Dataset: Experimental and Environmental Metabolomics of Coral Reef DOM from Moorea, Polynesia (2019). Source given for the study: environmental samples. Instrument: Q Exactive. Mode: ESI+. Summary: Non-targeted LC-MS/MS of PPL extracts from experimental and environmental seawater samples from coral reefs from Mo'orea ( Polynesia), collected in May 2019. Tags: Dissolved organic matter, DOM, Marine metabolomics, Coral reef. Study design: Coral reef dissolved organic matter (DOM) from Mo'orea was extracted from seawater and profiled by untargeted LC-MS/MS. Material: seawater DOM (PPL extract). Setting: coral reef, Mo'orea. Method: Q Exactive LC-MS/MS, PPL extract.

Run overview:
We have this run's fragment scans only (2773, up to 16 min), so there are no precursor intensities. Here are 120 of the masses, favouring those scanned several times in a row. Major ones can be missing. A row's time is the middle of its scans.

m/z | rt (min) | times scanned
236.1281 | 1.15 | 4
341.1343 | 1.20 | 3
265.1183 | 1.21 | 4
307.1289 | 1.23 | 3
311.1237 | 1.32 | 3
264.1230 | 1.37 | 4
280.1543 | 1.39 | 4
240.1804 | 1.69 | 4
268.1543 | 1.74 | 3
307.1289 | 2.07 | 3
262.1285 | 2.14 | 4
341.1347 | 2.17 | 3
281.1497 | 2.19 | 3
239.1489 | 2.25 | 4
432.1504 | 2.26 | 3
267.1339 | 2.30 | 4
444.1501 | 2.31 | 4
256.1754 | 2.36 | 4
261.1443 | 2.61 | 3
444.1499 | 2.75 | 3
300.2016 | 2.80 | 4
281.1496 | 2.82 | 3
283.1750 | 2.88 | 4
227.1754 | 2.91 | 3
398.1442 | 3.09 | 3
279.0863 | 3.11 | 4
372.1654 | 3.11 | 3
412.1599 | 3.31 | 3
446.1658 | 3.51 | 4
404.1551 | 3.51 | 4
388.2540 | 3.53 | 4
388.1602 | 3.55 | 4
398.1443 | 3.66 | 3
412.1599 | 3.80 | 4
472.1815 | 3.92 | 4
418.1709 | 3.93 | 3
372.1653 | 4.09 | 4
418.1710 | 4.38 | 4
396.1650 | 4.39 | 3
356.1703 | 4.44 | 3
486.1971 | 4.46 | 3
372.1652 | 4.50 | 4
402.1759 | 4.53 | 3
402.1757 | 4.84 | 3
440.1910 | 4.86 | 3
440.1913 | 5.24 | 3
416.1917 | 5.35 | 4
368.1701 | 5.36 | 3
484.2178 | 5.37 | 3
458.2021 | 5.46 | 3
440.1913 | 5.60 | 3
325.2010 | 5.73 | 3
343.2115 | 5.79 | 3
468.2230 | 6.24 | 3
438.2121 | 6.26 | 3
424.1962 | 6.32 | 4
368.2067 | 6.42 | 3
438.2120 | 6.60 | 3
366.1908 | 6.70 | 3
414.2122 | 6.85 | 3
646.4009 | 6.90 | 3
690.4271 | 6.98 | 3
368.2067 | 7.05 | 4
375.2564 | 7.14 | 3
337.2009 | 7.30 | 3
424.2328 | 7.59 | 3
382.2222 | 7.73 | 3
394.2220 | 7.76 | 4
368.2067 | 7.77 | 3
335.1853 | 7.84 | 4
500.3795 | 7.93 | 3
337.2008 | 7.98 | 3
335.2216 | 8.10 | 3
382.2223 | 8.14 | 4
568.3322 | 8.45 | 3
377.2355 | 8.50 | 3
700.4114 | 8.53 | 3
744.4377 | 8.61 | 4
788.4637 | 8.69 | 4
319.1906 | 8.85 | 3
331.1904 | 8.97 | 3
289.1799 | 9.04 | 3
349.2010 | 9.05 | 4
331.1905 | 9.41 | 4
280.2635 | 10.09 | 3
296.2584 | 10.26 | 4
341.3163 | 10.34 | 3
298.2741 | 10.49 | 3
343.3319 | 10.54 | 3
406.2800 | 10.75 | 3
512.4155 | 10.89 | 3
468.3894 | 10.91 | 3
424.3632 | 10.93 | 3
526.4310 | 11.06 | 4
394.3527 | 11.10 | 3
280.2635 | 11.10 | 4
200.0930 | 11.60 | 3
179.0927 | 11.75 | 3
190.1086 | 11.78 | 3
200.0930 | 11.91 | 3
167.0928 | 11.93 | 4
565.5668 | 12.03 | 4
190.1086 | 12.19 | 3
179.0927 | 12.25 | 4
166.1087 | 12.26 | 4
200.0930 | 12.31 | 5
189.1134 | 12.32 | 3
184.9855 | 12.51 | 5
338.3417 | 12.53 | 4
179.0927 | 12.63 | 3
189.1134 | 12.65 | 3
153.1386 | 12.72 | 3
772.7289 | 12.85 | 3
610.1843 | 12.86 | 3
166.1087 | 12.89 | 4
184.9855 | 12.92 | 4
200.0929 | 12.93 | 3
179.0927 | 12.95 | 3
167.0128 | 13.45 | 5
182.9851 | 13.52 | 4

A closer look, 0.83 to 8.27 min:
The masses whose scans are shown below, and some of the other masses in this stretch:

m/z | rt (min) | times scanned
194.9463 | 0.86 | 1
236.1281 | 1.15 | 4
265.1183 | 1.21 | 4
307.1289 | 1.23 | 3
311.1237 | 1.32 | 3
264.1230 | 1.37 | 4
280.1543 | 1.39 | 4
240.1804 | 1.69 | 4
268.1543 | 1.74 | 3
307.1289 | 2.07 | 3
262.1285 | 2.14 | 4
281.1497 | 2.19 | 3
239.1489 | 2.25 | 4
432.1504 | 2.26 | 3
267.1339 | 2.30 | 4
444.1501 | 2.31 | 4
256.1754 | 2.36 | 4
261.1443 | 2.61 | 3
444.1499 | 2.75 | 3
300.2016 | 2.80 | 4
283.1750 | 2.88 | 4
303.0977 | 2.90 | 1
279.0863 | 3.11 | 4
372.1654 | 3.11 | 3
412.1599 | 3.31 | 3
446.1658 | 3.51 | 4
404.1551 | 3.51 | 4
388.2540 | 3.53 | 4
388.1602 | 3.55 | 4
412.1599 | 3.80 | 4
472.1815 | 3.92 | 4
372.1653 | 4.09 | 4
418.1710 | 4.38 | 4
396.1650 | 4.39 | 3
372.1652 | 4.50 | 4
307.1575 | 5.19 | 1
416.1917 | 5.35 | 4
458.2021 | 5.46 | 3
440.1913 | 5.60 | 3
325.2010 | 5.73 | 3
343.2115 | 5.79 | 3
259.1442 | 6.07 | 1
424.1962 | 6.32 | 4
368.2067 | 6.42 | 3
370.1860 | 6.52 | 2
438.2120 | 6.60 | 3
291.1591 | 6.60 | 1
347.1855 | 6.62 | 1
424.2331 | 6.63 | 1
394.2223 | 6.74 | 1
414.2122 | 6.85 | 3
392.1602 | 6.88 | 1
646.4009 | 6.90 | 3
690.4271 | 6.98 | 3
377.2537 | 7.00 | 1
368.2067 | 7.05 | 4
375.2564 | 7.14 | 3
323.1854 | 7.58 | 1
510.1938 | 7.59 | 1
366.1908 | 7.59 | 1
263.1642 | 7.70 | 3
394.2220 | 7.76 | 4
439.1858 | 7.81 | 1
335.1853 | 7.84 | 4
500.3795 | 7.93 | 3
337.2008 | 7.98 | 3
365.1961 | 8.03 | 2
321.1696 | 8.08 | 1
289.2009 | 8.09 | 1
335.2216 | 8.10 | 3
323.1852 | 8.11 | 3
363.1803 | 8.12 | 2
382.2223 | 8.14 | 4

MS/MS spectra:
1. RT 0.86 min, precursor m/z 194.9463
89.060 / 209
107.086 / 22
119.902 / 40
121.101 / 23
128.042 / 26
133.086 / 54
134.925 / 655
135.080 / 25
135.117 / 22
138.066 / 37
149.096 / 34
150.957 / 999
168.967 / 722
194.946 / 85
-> Precursor loses CO2 to 150.957, C2H4O2 to 134.925.

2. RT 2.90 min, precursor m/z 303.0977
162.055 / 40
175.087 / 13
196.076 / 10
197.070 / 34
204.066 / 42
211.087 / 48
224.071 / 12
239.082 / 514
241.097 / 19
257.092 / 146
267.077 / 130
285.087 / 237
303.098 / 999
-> Composition C15H15N2O5+; not identified further.
Peak assignments: 303.098 C15H15N2O5+ precursor | 285.087 C15H13N2O4+ (H2O lost) | 267.077 C15H11N2O3+ (2 H2O lost) | 257.092 C14H13N2O3+ (CH2O2 lost) | 239.082 C14H11N2O2+ (CH2O2 + H2O lost) | 211.087 C13H11N2O+ (C2H4O4 lost) | 204.066 C11H10NO3+ (C4H5NO2 lost) | 197.070 C12H9N2O+ | 162.055 C9H8NO2+

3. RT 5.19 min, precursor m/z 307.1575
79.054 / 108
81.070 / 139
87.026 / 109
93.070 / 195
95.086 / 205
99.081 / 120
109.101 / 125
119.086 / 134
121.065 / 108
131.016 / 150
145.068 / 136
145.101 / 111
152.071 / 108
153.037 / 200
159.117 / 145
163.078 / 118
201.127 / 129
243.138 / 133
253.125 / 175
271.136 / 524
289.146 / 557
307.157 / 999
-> Level 4: C14H27O5S+.
Peak assignments: 307.157 C14H27O5S+ precursor | 289.146 C14H25O4S+ (H2O lost) | 271.136 C14H23O3S+ (2 H2O lost) | 253.125 C14H21O2S+ (3 H2O lost) | 201.127 C14H17O+ | 159.117 C12H15+ | 153.037 C8H9OS+ | 145.101 C11H13+ | 145.068 C7H13OS+ | 131.016 C5H7O2S+ | 121.065 C8H9O+ | 119.086 C9H11+ | 109.101 C8H13+ | 99.081 C6H11O+ | 95.086 C7H11+ | 93.070 C7H9+ | 87.026 C4H7S+ | 81.070 C6H9+ | 79.054 C6H7+

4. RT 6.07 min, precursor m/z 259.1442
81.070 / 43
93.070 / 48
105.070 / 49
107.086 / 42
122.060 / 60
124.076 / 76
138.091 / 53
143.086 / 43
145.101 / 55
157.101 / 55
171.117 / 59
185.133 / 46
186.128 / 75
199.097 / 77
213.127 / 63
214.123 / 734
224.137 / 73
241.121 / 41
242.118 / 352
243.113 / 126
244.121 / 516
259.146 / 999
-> Likely formula C15H18N2O2 ([M+H]+, ion C15H19N2O2+).
Peak assignments: 259.146 C15H19N2O2+ precursor | 244.121 C14H16N2O2+• | 243.113 C14H15N2O2+ (CH4 lost) | 242.118 C15H16NO2+ (NH3 lost) | 214.123 C14H16NO+ (CH3NO lost) | 186.128 C13H16N+ (C2H3NO2 lost) | 185.133 C14H17+ (CH2N2O2 lost) | 171.117 C13H15+ (C2H4N2O2 lost) | 157.101 C12H13+ | 145.101 C11H13+ | 143.086 C11H11+ | 138.091 C8H12NO+ | 124.076 C7H10NO+ | 122.060 C7H8NO+ | 107.086 C8H11+ | 105.070 C8H9+ | 93.070 C7H9+ | 81.070 C6H9+

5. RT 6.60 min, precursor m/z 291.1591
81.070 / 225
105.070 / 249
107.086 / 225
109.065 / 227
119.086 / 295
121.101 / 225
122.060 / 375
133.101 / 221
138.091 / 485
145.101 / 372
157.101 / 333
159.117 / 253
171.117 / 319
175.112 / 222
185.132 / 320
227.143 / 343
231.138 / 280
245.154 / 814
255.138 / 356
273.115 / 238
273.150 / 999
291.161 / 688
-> Composition C17H23O4+; not identified further. May be an in-source fragment.
Peak assignments: 291.161 C17H23O4+ precursor | 255.138 C17H19O2+ (2 H2O lost) | 245.154 C16H21O2+ (CH2O2 lost) | 231.138 C15H19O2+ (C2H4O2 lost) | 227.143 C16H19O+ (CH2O2 + H2O lost) | 185.132 C14H17+ | 175.112 C12H15O+ | 171.117 C13H15+ | 159.117 C12H15+ | 157.101 C12H13+ | 145.101 C11H13+ | 133.101 C10H13+ | 121.101 C9H13+ | 119.086 C9H11+ | 109.065 C7H9O+ | 107.086 C8H11+ | 105.070 C8H9+ | 81.070 C6H9+

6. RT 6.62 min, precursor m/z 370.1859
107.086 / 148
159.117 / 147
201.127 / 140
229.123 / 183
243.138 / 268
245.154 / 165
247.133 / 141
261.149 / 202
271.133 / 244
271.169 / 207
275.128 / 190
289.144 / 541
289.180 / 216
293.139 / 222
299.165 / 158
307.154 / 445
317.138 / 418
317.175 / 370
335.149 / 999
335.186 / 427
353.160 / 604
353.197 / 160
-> Likely formula C18H24O7 ([M+NH4]+, ion C18H28NO7+).
Peak assignments: 353.160 C18H25O7+ (NH3 lost) | 335.149 C18H23O6+ (H2O + NH3 lost) | 317.138 C18H21O5+ (2 H2O + NH3 lost) | 307.154 C17H23O5+ (CH5NO2 lost) | 293.139 C16H21O5+ (C2H7NO2 lost) | 289.144 C17H21O4+ | 275.128 C16H19O4+ | 271.133 C17H19O3+ | 261.149 C16H21O3+ | 247.133 C15H19O3+ | 245.154 C16H21O2+ | 243.138 C16H19O2+ | 229.123 C15H17O2+ | 201.127 C14H17O+ | 159.117 C12H15+ | 107.086 C8H11+

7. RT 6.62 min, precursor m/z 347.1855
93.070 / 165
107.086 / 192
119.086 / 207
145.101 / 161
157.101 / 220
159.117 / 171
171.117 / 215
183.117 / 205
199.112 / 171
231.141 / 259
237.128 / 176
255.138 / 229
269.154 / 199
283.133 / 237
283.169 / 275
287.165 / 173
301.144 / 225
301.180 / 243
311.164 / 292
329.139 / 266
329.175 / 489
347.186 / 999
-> Composition C20H27O5+; not identified further.
Peak assignments: 347.186 C20H27O5+ precursor | 329.175 C20H25O4+ (H2O lost) | 311.164 C20H23O3+ (2 H2O lost) | 301.180 C19H25O3+ (CH2O2 lost) | 301.144 C18H21O4+ (C2H6O lost) | 287.165 C18H23O3+ (C2H4O2 lost) | 283.169 C19H23O2+ (CH2O2 + H2O lost) | 283.133 C18H19O3+ | 269.154 C18H21O2+ (C2H6O3 lost) | 255.138 C17H19O2+ (C3H8O3 lost) | 237.128 C17H17O+ | 199.112 C14H15O+ | 183.117 C14H15+ | 171.117 C13H15+ | 159.117 C12H15+ | 157.101 C12H13+ | 145.101 C11H13+ | 119.086 C9H11+ | 107.086 C8H11+ | 93.070 C7H9+

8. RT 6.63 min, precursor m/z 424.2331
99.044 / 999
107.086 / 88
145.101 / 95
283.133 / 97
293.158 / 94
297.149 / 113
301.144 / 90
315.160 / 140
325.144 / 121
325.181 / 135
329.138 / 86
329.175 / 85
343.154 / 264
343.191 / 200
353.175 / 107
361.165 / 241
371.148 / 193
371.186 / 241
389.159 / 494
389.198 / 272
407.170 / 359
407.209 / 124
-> Likely formula C22H30O7 ([M+NH4]+, ion C22H34NO7+).
Peak assignments: 371.186 C22H27O5+ (2 H2O + NH3 lost) | 361.165 C20H25O6+ | 353.175 C22H25O4+ | 343.191 C21H27O4+ | 343.154 C20H23O5+ | 329.175 C20H25O4+ | 329.138 C19H21O5+ | 325.181 C21H25O3+ | 325.144 C20H21O4+ | 315.160 C19H23O4+ | 297.149 C19H21O3+ | 145.101 C11H13+ | 107.086 C8H11+ | 99.044 C5H7O2+

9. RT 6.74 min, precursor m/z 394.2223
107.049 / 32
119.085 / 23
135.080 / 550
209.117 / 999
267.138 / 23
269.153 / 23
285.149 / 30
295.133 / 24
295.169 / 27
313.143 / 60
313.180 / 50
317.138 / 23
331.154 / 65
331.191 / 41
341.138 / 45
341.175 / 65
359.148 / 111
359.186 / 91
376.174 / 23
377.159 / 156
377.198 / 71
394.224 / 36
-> Bisphenol A bis(2,3-dihydroxypropyl) ether, CC(C)(c1ccc(OCC(O)CO)cc1)c1ccc(OCC(O)CO)cc1 or a close isomer (C21H28O6, [M+NH4]+). Likely class: Benzene and substituted derivatives.
Structure candidates for C21H28O6 [M+NH4]+, most likely first: Bisphenol A bis(2,3-dihydroxypropyl) ether, CC(C)(c1ccc(OCC(O)CO)cc1)c1ccc(OCC(O)CO)cc1 (0.45) | something else (0.55)
Peak assignments: 394.224 C21H32NO6+ precursor | 359.186 C21H27O5+ (H2O + NH3 lost) | 341.175 C21H25O4+ (2 H2O + NH3 lost) | 331.191 C20H27O4+ (CH5NO2 lost) | 331.154 C19H23O5+ | 313.180 C20H25O3+ | 313.143 C19H21O4+ | 209.117 C12H17O3+ | 135.080 C9H11O+

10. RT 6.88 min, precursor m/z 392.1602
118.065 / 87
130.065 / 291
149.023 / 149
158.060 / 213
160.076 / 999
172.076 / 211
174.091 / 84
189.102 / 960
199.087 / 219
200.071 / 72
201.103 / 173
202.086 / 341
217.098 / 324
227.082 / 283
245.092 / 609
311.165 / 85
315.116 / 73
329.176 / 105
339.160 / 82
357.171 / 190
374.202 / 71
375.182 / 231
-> Likely formula C22H21N3O4 ([M+H]+, ion C22H22N3O4+).
Structure candidates for C22H21N3O4 [M+H]+, most likely first: N#CCCOc1ccc(C2OC(c3c[nH]c4ccccc34)C(=O)NC2CO)cc1 (0.23) | N#CCCOc1ccc(C(O)C2COC(c3c[nH]c4ccccc34)C(=O)N2)cc1 (0.13) | something else (0.64)
Peak assignments: 245.092 C13H13N2O3+ | 227.082 C13H11N2O2+ | 217.098 C12H13N2O2+ | 202.086 C12H12NO2+ | 201.103 C12H13N2O+ | 200.071 C12H10NO2+ | 199.087 C12H11N2O+ | 189.102 C11H13N2O+ | 174.091 C11H12NO+ | 172.076 C11H10NO+ | 160.076 C10H10NO+ | 158.060 C10H8NO+ | 149.023 C8H5O3+ | 130.065 C9H8N+ | 118.065 C8H8N+

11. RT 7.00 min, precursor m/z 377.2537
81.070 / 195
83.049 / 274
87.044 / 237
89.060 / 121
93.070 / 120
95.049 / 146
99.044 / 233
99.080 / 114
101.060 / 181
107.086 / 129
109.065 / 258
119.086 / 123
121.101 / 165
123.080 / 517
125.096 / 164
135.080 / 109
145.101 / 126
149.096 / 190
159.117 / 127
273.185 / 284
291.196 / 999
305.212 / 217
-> Likely formula C19H36O7 ([M+H]+, ion C19H37O7+). Likely class: Fatty Acyls. A better scan would help confirm this.
Peak assignments: 305.212 C19H29O3+ | 291.196 C18H27O3+ | 273.185 C18H25O2+ | 159.117 C12H15+ | 149.096 C10H13O+ | 145.101 C11H13+ | 135.080 C9H11O+ | 125.096 C8H13O+ | 123.080 C8H11O+ | 121.101 C9H13+ | 119.086 C9H11+ | 109.065 C7H9O+ | 107.086 C8H11+ | 101.060 C5H9O2+ | 99.080 C6H11O+ | 99.044 C5H7O2+ | 95.049 C6H7O+ | 93.070 C7H9+ | 89.060 C4H9O2+ | 87.044 C4H7O2+ | 83.049 C5H7O+ | 81.070 C6H9+

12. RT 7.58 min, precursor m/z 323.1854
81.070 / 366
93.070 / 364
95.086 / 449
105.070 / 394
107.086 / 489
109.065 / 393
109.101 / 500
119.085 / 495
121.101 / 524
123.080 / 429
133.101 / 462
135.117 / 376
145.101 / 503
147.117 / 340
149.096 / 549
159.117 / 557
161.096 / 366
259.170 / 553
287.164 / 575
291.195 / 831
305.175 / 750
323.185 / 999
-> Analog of Burrodin (C=C1C(=O)OC2CC(C)C3C(O)CC(=O)C3(C)CC12); mass difference +58.0419, +C3H6O. That gives C18H26O5 ([M+H]+). The scaffold is a hypothesis.
Peak assignments: 323.185 C18H27O5+ precursor | 305.175 C18H25O4+ (H2O lost) | 287.164 C18H23O3+ (2 H2O lost) | 259.170 C17H23O2+ (CH2O2 + H2O lost) | 159.117 C12H15+ | 149.096 C10H13O+ | 147.117 C11H15+ | 145.101 C11H13+ | 135.117 C10H15+ | 133.101 C10H13+ | 123.080 C8H11O+ | 121.101 C9H13+ | 119.085 C9H11+ | 109.101 C8H13+ | 109.065 C7H9O+ | 107.086 C8H11+ | 105.070 C8H9+ | 95.086 C7H11+ | 93.070 C7H9+ | 81.070 C6H9+

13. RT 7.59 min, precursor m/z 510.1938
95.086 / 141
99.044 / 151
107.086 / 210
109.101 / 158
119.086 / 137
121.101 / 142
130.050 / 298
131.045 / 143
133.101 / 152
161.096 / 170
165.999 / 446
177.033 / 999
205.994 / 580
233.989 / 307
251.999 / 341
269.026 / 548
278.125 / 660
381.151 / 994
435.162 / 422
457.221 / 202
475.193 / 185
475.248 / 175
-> Likely formula C20H35N3O8S2 ([M+H]+, ion C20H36N3O8S2+). Likely class: Carboxylic acids and derivatives.
Peak assignments: 435.162 C18H31N2O6S2+ (C2H5NO2 lost) | 381.151 C15H29N2O5S2+ | 278.125 C12H24NO2S2+ | 251.999 C7H10NO5S2+ | 233.989 C7H8NO4S2+ | 165.999 C4H8NO2S2+ | 161.096 C11H13O+ | 133.101 C10H13+ | 131.045 C4H7N2O3+ | 130.050 C5H8NO3+ | 121.101 C9H13+ | 119.086 C9H11+ | 109.101 C8H13+ | 107.086 C8H11+ | 99.044 C5H7O2+ | 95.086 C7H11+

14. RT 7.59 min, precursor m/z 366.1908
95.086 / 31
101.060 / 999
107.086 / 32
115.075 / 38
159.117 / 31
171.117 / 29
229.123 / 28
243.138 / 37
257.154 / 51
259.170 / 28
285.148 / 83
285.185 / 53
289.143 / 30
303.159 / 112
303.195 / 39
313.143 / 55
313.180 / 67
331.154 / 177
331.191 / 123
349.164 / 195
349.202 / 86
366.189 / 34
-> Tentative composition C19H28NO6+. This ion alone may not settle the call.
Peak assignments: 366.189 C19H28NO6+ precursor | 349.164 C19H25O6+ (NH3 lost) | 331.154 C19H23O5+ (H2O + NH3 lost) | 313.143 C19H21O4+ (2 H2O + NH3 lost) | 303.159 C18H23O4+ (CH5NO2 lost) | 285.148 C18H21O3+ | 257.154 C17H21O2+ | 101.060 C5H9O2+

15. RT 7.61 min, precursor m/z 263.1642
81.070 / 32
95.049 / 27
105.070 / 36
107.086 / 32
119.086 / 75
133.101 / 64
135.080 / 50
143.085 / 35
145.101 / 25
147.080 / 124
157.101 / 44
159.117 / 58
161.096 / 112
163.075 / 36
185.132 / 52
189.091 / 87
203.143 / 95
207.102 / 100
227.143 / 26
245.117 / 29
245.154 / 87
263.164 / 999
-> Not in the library, but it fragments like Terrecyclic Acid (C=C1C(=O)CC2C3CCC(C(=O)O)C12CC3(C)C) offset by +14.0157 = +CH2. That gives C16H22O3 ([M+H]+). The link is tentative.
Peak assignments: 263.164 C16H23O3+ precursor | 245.154 C16H21O2+ (H2O lost) | 227.143 C16H19O+ (2 H2O lost) | 207.102 C12H15O3+ (C4H8 lost) | 203.143 C14H19O+ (C2H4O2 lost) | 189.091 C12H13O2+ (C4H10O lost) | 185.132 C14H17+ (C2H6O3 lost) | 161.096 C11H13O+ | 159.117 C12H15+ | 157.101 C12H13+ | 147.080 C10H11O+ | 145.101 C11H13+ | 143.085 C11H11+ | 133.101 C10H13+ | 119.086 C9H11+ | 107.086 C8H11+ | 105.070 C8H9+

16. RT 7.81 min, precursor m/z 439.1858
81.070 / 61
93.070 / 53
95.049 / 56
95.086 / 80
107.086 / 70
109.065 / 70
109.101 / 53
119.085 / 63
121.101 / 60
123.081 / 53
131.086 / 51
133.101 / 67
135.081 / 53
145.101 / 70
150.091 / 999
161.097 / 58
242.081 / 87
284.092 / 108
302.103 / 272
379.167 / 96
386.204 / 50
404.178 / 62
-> Tentative composition C24H27N2O6+.
Peak assignments: 302.103 C16H16NO5+ | 284.092 C16H14NO4+ | 242.081 C14H12NO3+ | 161.097 C11H13O+ | 150.091 C9H12NO+ | 145.101 C11H13+ | 135.081 C9H11O+ | 133.101 C10H13+ | 131.086 C10H11+ | 123.081 C8H11O+ | 121.101 C9H13+ | 119.085 C9H11+ | 109.101 C8H13+ | 109.065 C7H9O+ | 107.086 C8H11+ | 95.086 C7H11+ | 95.049 C6H7O+ | 93.070 C7H9+ | 81.070 C6H9+

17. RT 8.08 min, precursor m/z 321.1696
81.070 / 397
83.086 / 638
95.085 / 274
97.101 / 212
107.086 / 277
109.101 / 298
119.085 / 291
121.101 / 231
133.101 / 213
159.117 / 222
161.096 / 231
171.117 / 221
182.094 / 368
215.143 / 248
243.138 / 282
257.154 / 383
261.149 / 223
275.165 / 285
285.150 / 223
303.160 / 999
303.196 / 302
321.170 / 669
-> Likely formula C18H24O5 ([M+H]+, ion C18H25O5+).
Peak assignments: 321.170 C18H25O5+ precursor | 303.160 C18H23O4+ (H2O lost) | 275.165 C17H23O3+ (CH2O2 lost) | 261.149 C16H21O3+ (C2H4O2 lost) | 257.154 C17H21O2+ (CH2O2 + H2O lost) | 243.138 C16H19O2+ (C2H6O3 lost) | 215.143 C15H19O+ | 182.094 C10H14O3+• | 171.117 C13H15+ | 161.096 C11H13O+ | 159.117 C12H15+ | 133.101 C10H13+ | 121.101 C9H13+ | 119.085 C9H11+ | 109.101 C8H13+ | 107.086 C8H11+ | 97.101 C7H13+ | 95.085 C7H11+ | 83.086 C6H11+ | 81.070 C6H9+

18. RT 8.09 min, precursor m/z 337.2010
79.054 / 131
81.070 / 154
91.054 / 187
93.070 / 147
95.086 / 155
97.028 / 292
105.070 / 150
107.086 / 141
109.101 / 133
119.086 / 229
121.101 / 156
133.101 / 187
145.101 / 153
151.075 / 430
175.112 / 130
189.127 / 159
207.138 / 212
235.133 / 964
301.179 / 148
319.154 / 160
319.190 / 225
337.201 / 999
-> Composition C19H29O5+; not identified further.
Peak assignments: 337.201 C19H29O5+ precursor | 319.190 C19H27O4+ (H2O lost) | 301.179 C19H25O3+ (2 H2O lost) | 235.133 C14H19O3+ | 207.138 C13H19O2+ | 189.127 C13H17O+ | 175.112 C12H15O+ | 151.075 C9H11O2+ | 145.101 C11H13+ | 133.101 C10H13+ | 121.101 C9H13+ | 119.086 C9H11+ | 109.101 C8H13+ | 107.086 C8H11+ | 105.070 C8H9+ | 97.028 C5H5O2+ | 95.086 C7H11+ | 93.070 C7H9+ | 91.054 C7H7+ | 81.070 C6H9+ | 79.054 C6H7+

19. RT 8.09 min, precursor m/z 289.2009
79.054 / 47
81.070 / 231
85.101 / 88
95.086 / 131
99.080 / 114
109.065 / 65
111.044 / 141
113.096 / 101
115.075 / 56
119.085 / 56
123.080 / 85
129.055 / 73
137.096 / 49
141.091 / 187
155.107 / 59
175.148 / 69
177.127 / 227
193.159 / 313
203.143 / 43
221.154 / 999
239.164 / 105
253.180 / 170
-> Likely formula C15H28O5 ([M+H]+, ion C15H29O5+).
Peak assignments: 253.180 C15H25O3+ (2 H2O lost) | 239.164 C14H23O3+ | 221.154 C14H21O2+ | 203.143 C14H19O+ | 193.159 C13H21O+ | 177.127 C12H17O+ | 175.148 C13H19+ | 155.107 C9H15O2+ | 141.091 C8H13O2+ | 137.096 C9H13O+ | 129.055 C6H9O3+ | 123.080 C8H11O+ | 119.085 C9H11+ | 115.075 C6H11O2+ | 113.096 C7H13O+ | 111.044 C6H7O2+ | 109.065 C7H9O+ | 99.080 C6H11O+ | 95.086 C7H11+ | 85.101 C6H13+ | 81.070 C6H9+ | 79.054 C6H7+

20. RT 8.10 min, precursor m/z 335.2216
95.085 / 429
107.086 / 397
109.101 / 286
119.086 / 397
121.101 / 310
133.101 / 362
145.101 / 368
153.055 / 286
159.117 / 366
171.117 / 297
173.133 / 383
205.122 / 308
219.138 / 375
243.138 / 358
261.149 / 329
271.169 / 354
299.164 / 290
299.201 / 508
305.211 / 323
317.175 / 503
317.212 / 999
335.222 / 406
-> Composition C20H31O4+; not identified further.
Peak assignments: 335.222 C20H31O4+ precursor | 317.212 C20H29O3+ (H2O lost) | 305.211 C19H29O3+ (CH2O lost) | 299.201 C20H27O2+ (2 H2O lost) | 271.169 C18H23O2+ | 261.149 C16H21O3+ (C4H10O lost) | 219.138 C14H19O2+ | 205.122 C13H17O2+ | 173.133 C13H17+ | 171.117 C13H15+ | 159.117 C12H15+ | 153.055 C8H9O3+ | 145.101 C11H13+ | 133.101 C10H13+ | 121.101 C9H13+ | 119.086 C9H11+ | 109.101 C8H13+ | 107.086 C8H11+ | 95.085 C7H11+

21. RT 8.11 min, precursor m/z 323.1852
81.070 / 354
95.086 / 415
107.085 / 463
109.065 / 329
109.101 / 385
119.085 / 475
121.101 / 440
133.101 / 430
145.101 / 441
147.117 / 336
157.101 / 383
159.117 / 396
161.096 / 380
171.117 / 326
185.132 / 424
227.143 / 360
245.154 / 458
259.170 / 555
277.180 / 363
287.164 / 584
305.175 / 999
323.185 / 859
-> Likely formula C18H26O5 ([M+H]+, ion C18H27O5+).
Peak assignments: 323.185 C18H27O5+ precursor | 305.175 C18H25O4+ (H2O lost) | 287.164 C18H23O3+ (2 H2O lost) | 277.180 C17H25O3+ (CH2O2 lost) | 259.170 C17H23O2+ (CH2O2 + H2O lost) | 245.154 C16H21O2+ (C2H6O3 lost) | 227.143 C16H19O+ | 185.132 C14H17+ | 171.117 C13H15+ | 161.096 C11H13O+ | 159.117 C12H15+ | 157.101 C12H13+ | 147.117 C11H15+ | 145.101 C11H13+ | 133.101 C10H13+ | 121.101 C9H13+ | 119.085 C9H11+ | 109.101 C8H13+ | 109.065 C7H9O+ | 107.085 C8H11+ | 95.086 C7H11+ | 81.070 C6H9+

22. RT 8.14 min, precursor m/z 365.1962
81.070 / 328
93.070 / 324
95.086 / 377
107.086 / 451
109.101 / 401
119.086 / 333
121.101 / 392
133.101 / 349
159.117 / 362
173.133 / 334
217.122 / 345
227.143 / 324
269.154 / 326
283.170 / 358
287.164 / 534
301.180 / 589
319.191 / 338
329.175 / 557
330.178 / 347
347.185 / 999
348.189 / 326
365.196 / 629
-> Composition C20H29O6+; not identified further.
Peak assignments: 365.196 C20H29O6+ precursor | 347.185 C20H27O5+ (H2O lost) | 329.175 C20H25O4+ (2 H2O lost) | 319.191 C19H27O4+ (CH2O2 lost) | 301.180 C19H25O3+ (CH2O2 + H2O lost) | 287.164 C18H23O3+ (C2H6O3 lost) | 283.170 C19H23O2+ | 269.154 C18H21O2+ | 227.143 C16H19O+ | 217.122 C14H17O2+ | 173.133 C13H17+ | 159.117 C12H15+ | 133.101 C10H13+ | 121.101 C9H13+ | 119.086 C9H11+ | 109.101 C8H13+ | 107.086 C8H11+ | 95.086 C7H11+ | 93.070 C7H9+ | 81.070 C6H9+

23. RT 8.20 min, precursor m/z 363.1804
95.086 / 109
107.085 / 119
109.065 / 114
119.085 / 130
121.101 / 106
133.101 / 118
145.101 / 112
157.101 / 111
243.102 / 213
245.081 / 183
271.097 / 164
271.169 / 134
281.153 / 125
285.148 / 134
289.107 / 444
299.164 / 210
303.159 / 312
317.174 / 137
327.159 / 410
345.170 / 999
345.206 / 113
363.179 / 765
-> Likely formula C20H26O6 ([M+H]+, ion C20H27O6+).
Structure candidates for C20H26O6 [M+H]+, most likely first: Nodosin, C=C1C(=O)C23CC1CC(O)C2C12COC(O)C1C(C)(C)CCC2OC3=O (0.06) | CC1COC2CC34C5CC(C(C)(C)C)C36CC(=O)OC6OC4(C(=O)O5)C12 (0.04) | something else (0.90)
Peak assignments: 363.179 C20H27O6+ precursor | 345.170 C20H25O5+ (H2O lost) | 327.159 C20H23O4+ (2 H2O lost) | 317.174 C19H25O4+ (CH2O2 lost) | 303.159 C18H23O4+ (C2H4O2 lost) | 299.164 C19H23O3+ (CH2O2 + H2O lost) | 289.107 C16H17O5+ (C4H10O lost) | 285.148 C18H21O3+ (C2H6O3 lost) | 281.153 C19H21O2+ | 271.169 C18H23O2+ (C2H4O4 lost) | 245.081 C14H13O4+ | 243.102 C15H15O3+ | 157.101 C12H13+ | 145.101 C11H13+ | 133.101 C10H13+ | 121.101 C9H13+ | 119.085 C9H11+ | 109.065 C7H9O+ | 107.085 C8H11+ | 95.086 C7H11+

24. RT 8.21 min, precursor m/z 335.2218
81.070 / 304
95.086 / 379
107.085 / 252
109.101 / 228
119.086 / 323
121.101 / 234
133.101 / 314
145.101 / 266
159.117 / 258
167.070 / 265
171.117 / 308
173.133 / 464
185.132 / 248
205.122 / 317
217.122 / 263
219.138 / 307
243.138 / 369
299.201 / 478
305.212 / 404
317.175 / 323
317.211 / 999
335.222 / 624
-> Likely formula C20H30O4 ([M+H]+, ion C20H31O4+).
Peak assignments: 335.222 C20H31O4+ precursor | 317.211 C20H29O3+ (H2O lost) | 305.212 C19H29O3+ (CH2O lost) | 299.201 C20H27O2+ (2 H2O lost) | 219.138 C14H19O2+ | 217.122 C14H17O2+ | 205.122 C13H17O2+ | 185.132 C14H17+ | 173.133 C13H17+ | 171.117 C13H15+ | 167.070 C9H11O3+ | 159.117 C12H15+ | 145.101 C11H13+ | 133.101 C10H13+ | 121.101 C9H13+ | 119.086 C9H11+ | 109.101 C8H13+ | 107.085 C8H11+ | 95.086 C7H11+ | 81.070 C6H9+

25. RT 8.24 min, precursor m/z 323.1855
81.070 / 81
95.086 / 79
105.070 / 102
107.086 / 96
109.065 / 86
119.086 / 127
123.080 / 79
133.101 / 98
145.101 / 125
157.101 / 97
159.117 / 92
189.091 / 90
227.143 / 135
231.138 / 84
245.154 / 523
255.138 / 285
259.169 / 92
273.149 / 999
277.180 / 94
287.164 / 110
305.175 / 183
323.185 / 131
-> Composition C18H27O5+; not identified further.
Peak assignments: 323.185 C18H27O5+ precursor | 305.175 C18H25O4+ (H2O lost) | 287.164 C18H23O3+ (2 H2O lost) | 277.180 C17H25O3+ (CH2O2 lost) | 273.149 C17H21O3+ | 259.169 C17H23O2+ (CH2O2 + H2O lost) | 255.138 C17H19O2+ | 245.154 C16H21O2+ (C2H6O3 lost) | 231.138 C15H19O2+ (C3H8O3 lost) | 227.143 C16H19O+ | 189.091 C12H13O2+ | 159.117 C12H15+ | 157.101 C12H13+ | 145.101 C11H13+ | 133.101 C10H13+ | 123.080 C8H11O+ | 119.086 C9H11+ | 109.065 C7H9O+ | 107.086 C8H11+ | 105.070 C8H9+ | 95.086 C7H11+ | 81.070 C6H9+

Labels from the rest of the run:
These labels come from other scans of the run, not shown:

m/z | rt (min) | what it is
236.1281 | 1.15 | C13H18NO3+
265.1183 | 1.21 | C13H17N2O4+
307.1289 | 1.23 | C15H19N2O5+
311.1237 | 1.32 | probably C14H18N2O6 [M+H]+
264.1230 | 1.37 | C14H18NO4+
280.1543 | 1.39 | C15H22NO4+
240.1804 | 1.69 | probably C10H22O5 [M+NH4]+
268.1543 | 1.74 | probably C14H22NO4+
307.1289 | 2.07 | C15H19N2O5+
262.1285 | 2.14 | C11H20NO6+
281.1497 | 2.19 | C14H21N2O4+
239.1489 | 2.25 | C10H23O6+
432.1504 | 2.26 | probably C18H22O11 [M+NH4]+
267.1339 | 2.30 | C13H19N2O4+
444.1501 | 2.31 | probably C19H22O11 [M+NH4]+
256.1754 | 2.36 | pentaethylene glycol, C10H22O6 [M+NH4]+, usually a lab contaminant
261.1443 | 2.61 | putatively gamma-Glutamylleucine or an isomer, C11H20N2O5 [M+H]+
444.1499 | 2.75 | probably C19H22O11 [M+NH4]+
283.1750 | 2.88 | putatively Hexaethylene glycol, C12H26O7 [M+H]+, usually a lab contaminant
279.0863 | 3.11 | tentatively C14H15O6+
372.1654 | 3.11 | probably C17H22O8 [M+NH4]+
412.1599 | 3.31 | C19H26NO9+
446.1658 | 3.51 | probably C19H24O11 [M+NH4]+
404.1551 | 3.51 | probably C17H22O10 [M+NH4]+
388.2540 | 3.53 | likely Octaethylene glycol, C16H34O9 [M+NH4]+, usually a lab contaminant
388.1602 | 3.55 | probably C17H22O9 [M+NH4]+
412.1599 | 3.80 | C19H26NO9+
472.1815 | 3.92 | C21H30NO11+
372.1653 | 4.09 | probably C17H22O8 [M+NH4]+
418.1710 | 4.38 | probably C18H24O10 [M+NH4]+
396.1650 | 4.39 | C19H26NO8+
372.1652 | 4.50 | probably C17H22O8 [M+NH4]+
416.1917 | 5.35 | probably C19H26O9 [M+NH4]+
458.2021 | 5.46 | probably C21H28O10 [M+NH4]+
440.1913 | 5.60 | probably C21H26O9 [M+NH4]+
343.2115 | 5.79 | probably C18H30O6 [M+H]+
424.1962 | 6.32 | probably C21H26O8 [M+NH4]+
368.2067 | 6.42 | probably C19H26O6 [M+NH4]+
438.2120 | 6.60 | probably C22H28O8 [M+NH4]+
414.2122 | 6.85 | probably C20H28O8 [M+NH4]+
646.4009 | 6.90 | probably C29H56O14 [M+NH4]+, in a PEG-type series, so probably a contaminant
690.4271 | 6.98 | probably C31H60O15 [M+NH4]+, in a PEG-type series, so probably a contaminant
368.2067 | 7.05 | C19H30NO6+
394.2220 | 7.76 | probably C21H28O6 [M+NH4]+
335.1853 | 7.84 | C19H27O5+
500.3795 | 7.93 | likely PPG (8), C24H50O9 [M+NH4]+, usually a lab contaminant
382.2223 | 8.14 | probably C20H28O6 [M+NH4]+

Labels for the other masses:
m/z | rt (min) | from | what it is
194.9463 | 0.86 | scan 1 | no label
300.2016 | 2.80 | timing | probably [M+NH4]+ of the molecule that gives 283.1750 (putatively Hexaethylene glycol), usually a lab contaminant
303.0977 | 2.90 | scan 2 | C15H15N2O5+
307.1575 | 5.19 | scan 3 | C14H27O5S+
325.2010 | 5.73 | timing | probably [M+H-H2O]+ of the molecule that gives 343.2115 (C18H30O6)
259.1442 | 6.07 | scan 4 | probably C15H18N2O2 [M+H]+
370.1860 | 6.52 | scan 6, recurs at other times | probably C18H24O7 [M+NH4]+ (perhaps background, or a peak's tail)
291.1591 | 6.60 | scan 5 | C17H23O4+
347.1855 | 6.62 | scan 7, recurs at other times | C20H27O5+ (perhaps background, or a peak's tail)
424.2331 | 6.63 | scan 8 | probably C22H30O7 [M+NH4]+
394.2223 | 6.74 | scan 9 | Bisphenol A bis(2,3-dihydroxypropyl) ether or an isomer, C21H28O6 [M+NH4]+, usually a lab contaminant
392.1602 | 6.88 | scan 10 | probably C22H21N3O4 [M+H]+
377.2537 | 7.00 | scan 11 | probably C19H36O7 [M+H]+
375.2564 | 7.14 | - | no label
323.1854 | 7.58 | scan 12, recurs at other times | probably C18H26O5 [M+H]+ (perhaps background, or a peak's tail)
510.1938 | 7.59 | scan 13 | probably C20H35N3O8S2 [M+H]+
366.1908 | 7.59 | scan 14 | tentatively C19H28NO6+
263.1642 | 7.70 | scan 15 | probably C16H22O3 [M+H]+
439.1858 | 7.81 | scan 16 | tentatively C24H27N2O6+
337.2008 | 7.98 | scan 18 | C19H29O5+
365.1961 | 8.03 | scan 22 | C20H29O6+
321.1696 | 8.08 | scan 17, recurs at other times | probably C18H24O5 [M+H]+ (perhaps background, or a peak's tail)
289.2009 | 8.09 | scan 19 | probably C15H28O5 [M+H]+
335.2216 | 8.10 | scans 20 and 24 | probably C20H30O4 [M+H]+
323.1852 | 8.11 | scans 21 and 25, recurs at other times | probably C18H26O5 [M+H]+ (perhaps background, or a peak's tail)
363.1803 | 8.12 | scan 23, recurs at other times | probably C20H26O6 [M+H]+ (perhaps background, or a peak's tail)

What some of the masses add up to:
- At 2.88 min, 2 masses probably come from one molecule, putatively Hexaethylene glycol (C12H26O7), usually a lab contaminant: 283.1750 [M+H]+ and 300.2016 [M+NH4]+.
- At 5.79 min, 2 masses probably come from one molecule, C18H30O6: 343.2115 [M+H]+ and 325.2010 [M+H-H2O]+.